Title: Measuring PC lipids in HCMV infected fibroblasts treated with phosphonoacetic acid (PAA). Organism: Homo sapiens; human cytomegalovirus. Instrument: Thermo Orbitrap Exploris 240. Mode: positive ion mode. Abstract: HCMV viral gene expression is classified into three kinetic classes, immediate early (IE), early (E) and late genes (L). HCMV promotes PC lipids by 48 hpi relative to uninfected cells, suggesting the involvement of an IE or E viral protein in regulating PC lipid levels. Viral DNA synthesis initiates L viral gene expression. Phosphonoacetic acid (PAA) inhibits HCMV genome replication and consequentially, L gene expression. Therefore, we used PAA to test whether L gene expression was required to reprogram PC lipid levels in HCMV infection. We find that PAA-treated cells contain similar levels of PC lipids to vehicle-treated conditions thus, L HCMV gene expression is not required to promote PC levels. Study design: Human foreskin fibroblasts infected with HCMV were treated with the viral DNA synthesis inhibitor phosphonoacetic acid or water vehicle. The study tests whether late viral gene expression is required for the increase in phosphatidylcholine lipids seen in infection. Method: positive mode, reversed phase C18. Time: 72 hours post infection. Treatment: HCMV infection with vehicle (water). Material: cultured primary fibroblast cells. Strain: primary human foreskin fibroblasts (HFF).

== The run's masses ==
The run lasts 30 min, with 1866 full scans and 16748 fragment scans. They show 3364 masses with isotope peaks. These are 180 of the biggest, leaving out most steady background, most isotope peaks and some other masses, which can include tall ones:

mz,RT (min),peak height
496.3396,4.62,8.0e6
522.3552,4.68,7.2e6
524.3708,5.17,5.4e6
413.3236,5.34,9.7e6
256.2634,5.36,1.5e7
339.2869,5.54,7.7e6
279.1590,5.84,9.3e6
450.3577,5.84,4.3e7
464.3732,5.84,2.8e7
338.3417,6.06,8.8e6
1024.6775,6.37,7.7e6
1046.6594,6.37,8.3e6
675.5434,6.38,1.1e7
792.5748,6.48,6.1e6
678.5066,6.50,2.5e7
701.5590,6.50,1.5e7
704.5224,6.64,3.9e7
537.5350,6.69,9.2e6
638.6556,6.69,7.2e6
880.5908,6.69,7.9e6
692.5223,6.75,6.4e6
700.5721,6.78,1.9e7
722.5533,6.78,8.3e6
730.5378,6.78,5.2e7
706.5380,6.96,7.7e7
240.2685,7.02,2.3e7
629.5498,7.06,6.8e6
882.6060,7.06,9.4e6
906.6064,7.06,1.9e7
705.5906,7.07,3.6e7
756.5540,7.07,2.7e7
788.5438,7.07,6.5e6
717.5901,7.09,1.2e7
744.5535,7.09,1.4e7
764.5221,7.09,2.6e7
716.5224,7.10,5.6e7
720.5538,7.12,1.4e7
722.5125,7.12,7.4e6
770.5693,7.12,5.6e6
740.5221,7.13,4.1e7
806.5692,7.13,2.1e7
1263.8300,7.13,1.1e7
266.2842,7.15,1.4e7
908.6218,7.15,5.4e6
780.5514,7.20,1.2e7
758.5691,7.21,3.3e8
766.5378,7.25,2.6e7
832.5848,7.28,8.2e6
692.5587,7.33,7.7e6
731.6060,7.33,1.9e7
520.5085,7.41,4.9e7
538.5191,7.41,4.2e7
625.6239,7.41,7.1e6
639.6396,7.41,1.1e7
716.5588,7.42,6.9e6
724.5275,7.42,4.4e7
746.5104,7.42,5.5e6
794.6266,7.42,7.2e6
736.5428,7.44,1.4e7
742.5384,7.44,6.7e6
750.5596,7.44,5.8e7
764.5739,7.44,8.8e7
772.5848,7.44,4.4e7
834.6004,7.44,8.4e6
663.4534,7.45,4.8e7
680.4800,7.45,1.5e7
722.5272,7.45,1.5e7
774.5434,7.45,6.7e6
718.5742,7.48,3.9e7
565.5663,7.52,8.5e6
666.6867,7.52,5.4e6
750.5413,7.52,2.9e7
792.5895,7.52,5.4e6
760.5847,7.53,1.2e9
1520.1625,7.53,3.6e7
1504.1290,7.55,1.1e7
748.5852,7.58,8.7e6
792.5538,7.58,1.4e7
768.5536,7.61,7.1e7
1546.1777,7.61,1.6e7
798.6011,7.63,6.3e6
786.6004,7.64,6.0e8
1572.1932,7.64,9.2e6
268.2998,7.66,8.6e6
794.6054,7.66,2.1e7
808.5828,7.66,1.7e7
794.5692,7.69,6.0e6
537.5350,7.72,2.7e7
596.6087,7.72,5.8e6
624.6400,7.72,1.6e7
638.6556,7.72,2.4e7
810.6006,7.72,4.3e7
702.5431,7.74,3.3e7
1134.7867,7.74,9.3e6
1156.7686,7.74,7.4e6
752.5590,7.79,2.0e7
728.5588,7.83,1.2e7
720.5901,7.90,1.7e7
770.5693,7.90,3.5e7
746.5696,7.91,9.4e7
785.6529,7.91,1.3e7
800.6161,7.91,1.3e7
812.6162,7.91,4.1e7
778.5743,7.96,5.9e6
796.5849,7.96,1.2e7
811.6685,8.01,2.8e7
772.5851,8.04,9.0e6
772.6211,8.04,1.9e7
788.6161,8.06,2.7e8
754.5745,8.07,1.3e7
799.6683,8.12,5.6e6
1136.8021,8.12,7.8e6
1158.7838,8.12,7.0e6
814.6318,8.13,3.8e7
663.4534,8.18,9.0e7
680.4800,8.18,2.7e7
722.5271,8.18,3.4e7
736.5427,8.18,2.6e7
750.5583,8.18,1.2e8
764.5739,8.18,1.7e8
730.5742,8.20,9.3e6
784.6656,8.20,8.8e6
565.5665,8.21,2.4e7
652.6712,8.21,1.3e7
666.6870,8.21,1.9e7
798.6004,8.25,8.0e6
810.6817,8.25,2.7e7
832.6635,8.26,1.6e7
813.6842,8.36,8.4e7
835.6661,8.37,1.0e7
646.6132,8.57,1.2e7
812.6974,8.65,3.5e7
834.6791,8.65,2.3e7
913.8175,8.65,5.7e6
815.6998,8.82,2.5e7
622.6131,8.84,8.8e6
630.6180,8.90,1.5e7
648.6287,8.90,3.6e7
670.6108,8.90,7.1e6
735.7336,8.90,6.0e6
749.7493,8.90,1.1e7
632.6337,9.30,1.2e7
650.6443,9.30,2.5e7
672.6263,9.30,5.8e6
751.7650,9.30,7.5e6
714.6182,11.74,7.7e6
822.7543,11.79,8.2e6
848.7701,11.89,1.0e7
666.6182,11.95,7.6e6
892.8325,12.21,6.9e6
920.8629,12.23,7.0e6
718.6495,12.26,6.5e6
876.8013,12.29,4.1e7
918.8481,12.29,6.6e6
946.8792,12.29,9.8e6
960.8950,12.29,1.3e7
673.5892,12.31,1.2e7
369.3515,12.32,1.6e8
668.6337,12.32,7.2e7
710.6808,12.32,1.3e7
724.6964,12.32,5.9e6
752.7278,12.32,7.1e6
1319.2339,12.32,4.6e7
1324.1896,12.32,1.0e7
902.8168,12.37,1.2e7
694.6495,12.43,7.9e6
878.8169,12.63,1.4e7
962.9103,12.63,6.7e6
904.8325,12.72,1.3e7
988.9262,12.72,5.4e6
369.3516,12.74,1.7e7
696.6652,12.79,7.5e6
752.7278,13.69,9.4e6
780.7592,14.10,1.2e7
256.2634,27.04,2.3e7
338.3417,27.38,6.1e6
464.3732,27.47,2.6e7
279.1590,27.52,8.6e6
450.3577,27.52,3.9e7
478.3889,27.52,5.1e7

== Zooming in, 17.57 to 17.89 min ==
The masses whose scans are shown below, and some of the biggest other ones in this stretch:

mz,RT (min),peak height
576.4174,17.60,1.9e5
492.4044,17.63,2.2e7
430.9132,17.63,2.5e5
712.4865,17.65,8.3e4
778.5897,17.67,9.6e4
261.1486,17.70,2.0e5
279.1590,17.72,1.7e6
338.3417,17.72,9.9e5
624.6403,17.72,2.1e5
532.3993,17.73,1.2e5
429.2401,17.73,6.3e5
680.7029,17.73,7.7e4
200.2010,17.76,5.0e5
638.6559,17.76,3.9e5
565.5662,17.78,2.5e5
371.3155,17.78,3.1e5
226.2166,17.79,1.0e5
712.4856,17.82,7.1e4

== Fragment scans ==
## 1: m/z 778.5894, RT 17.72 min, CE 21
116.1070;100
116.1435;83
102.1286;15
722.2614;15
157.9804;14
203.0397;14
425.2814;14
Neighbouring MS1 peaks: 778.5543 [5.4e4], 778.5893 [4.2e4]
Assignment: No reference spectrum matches. Formula: undetermined. The spectrum may be mixed.

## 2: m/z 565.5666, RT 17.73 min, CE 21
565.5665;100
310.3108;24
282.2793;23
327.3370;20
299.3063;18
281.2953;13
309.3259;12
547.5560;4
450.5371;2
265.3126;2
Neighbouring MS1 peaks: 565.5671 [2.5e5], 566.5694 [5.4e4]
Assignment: Likely N-[2-(hexadecanoylamino)ethyl]octadecanamide, CCCCCCCCCCCCCCCCCC(=O)NCCNC(=O)CCCCCCCCCCCCCCC or a close isomer (C36H72N2O2, [M+H]+). Estimated probability 0.72.
Peaks: 281.2953 = C18H37N2+ | 282.2793 = C18H36NO+ | 299.3063 = C18H39N2O+ | 309.3259 = C20H41N2+ | 310.3108 = C20H40NO+ | 327.3370 = C20H43N2O+ | 547.5560 = C36H71N2O+ | 565.5665 = precursor

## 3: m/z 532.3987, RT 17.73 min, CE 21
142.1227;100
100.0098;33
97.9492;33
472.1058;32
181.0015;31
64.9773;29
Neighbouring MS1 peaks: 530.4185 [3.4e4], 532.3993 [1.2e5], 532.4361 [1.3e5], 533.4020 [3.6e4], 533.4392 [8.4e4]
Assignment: Best ion formula, uncertain: C32H54NO5+. A better scan would help confirm this. Estimated probability 0.84. The spectrum may be mixed.
Peaks: 142.1227 = C8H16NO+

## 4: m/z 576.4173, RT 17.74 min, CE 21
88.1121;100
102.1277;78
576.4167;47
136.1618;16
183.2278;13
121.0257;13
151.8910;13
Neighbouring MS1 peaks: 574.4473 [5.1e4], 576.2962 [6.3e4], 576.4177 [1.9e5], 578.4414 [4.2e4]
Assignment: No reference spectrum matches. Formula: undetermined.

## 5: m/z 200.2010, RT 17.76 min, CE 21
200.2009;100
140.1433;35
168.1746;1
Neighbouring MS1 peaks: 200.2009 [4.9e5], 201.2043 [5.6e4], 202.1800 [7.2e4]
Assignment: Ion C12H26NO+, likely [M+H]+ of C12H25NO; structure open. Estimated probability 0.76.
Peaks: 140.1433 = C9H18N+ | 200.2009 = precursor

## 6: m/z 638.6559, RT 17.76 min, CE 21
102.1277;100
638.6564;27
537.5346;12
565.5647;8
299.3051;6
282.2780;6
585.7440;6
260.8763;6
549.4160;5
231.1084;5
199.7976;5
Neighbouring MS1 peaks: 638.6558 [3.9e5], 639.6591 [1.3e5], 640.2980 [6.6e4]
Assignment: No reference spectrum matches. Ranked ion formulas (unconfirmed): C40H84N3O2+, score 0.21.

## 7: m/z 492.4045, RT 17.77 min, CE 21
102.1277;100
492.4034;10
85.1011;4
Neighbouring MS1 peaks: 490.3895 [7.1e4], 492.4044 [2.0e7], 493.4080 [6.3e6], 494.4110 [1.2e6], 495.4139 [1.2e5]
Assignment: Best ion formula, uncertain: C30H54NO4+. Estimated probability 0.51.
Peaks: 85.1011 = C6H13+ | 102.1277 = C6H16N+ | 492.4034 = precursor

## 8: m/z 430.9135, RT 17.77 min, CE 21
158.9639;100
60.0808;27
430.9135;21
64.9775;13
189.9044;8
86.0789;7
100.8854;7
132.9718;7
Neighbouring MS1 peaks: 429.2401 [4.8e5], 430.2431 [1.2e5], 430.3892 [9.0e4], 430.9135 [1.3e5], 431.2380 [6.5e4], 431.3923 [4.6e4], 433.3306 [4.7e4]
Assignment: Likely salt cluster ion. A better scan would help confirm this. Estimated probability 0.78. The spectrum may be mixed.

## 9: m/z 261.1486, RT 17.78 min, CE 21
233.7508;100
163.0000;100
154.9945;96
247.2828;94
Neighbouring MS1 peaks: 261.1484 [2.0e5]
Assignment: Ion formula C16H21O3+; adduct and structure open. This ion alone may not settle the call.

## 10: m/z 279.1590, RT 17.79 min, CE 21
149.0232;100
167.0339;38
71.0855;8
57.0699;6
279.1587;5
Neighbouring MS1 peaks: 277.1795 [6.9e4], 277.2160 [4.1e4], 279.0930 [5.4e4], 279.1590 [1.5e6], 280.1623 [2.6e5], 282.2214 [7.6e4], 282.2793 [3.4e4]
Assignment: [M+H]+ of C16H22O4; best candidate, uncertain: MEHP, CCCCC(CC)COC(=O)c1ccccc1C(=O)O. Estimated probability 0.67. Class: Benzene and substituted derivatives.
Peaks: 57.0699 = C4H9+ | 71.0855 = C5H11+ | 149.0232 = C8H5O3+ | 167.0339 = C8H7O4+ | 279.1587 = precursor
Candidates for C16H22O4 [M+H]+, with the chance of each: MEHP, CCCCC(CC)COC(=O)c1ccccc1C(=O)O (0.67) | Octyl hydrogen phthalate, CCCCCCCCOC(=O)c1ccccc1C(=O)O (0.04) | not listed (0.29)

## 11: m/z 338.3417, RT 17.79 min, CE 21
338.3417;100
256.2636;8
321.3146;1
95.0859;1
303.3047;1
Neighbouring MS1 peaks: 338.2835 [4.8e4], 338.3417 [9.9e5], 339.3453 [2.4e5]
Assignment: Ion C22H44NO+, likely [M+H]+ of C22H43NO; structure open. Estimated probability 0.75.
Peaks: 95.0859 = C7H11+ | 256.2636 = C16H34NO+ | 303.3047 = C22H39+ | 321.3146 = C22H41O+ | 338.3417 = precursor
Candidates for C22H43NO [M+H]+, with the chance of each: N-cyclohexylhexadecanamide, CCCCCCCCCCCCCCCC(=O)NC1CCCCC1 (0.11) | not listed (0.89)

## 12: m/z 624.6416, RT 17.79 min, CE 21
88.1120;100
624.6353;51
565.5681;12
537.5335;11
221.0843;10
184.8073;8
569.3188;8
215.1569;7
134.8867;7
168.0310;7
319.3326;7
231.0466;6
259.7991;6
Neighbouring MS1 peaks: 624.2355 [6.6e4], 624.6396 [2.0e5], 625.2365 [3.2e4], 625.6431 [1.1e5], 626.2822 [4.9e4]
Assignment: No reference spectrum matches. Formula: undetermined. Precursor loses C3H9N to 565.5681.

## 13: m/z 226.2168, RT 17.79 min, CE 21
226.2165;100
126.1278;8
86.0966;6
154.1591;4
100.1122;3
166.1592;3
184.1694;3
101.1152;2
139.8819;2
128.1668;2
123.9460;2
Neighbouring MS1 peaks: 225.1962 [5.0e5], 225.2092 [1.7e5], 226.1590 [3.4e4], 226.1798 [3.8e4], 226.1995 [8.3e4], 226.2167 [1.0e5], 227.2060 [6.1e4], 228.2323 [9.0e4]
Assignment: Best ion formula, uncertain: C14H28NO+. Estimated probability 0.84. The spectrum may be mixed.
Peaks: 86.0966 = C5H12N+ | 100.1122 = C6H14N+ | 126.1278 = C8H16N+ | 154.1591 = C10H20N+ | 166.1592 = C11H20N+ | 184.1694 = C11H22NO+ | 226.2165 = precursor

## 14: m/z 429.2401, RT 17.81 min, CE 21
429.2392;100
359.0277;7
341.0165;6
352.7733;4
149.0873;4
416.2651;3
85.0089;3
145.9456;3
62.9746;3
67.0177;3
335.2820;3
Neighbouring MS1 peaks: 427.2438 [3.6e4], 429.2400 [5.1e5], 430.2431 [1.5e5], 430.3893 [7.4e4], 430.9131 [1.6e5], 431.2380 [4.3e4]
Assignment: Likely siloxane background ion. A better scan would help confirm this. Estimated probability 0.93.

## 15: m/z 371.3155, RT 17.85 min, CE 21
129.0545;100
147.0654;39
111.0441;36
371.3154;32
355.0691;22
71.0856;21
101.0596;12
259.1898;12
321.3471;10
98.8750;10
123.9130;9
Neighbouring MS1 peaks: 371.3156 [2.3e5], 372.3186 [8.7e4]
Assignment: Formula C22H42O4, ion [M+H]+. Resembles Di(2-ethylhexyl) adipate (CCCCC(CC)COC(=O)CCCCC(=O)OCC(CC)CCCC) but not peak for peak; possibly an isomer. Compound class: Fatty Acyls.
Peaks: 71.0856 = C5H11+ | 101.0596 = C5H9O2+ | 111.0441 = C6H7O2+ | 129.0545 = C6H9O3+ | 147.0654 = C6H11O4+ | 259.1898 = C14H27O4+ | 371.3154 = precursor

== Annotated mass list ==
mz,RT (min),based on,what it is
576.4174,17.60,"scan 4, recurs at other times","no label (perhaps background, or a peak's tail)"
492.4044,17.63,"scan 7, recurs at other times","tentatively C30H54NO4+ (perhaps background, or a peak's tail)"
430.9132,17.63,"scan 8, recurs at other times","probably a salt cluster ion (perhaps background, or a peak's tail)"
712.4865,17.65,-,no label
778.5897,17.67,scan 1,no label
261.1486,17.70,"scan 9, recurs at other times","probably C16H21O3+ (perhaps background, or a peak's tail)"
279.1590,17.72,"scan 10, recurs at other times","tentatively MEHP, C16H22O4 [M+H]+, usually a lab contaminant (perhaps background, or a peak's tail)"
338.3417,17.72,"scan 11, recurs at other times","probably C22H43NO [M+H]+ (perhaps background, or a peak's tail)"
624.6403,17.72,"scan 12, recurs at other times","no label (perhaps background, or a peak's tail)"
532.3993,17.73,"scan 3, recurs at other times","tentatively C32H54NO5+ (the spectrum may be mixed) (perhaps background, or a peak's tail)"
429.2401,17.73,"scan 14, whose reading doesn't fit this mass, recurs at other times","no label (perhaps background, or a peak's tail)"
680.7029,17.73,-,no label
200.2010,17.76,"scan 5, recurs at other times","probably C12H25NO [M+H]+ (perhaps background, or a peak's tail)"
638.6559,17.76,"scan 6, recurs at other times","no label (perhaps background, or a peak's tail)"
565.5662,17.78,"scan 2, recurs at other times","likely N-[2-(hexadecanoylamino)ethyl]octadecanamide or an isomer, C36H72N2O2 [M+H]+, usually a lab contaminant (perhaps background, or a peak's tail)"
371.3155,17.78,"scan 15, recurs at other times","tentatively Di(2-ethylhexyl) adipate or an isomer, C22H42O4 [M+H]+, usually a lab contaminant (perhaps background, or a peak's tail)"
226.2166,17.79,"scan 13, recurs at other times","tentatively C14H28NO+ (the spectrum may be mixed) (perhaps background, or a peak's tail)"
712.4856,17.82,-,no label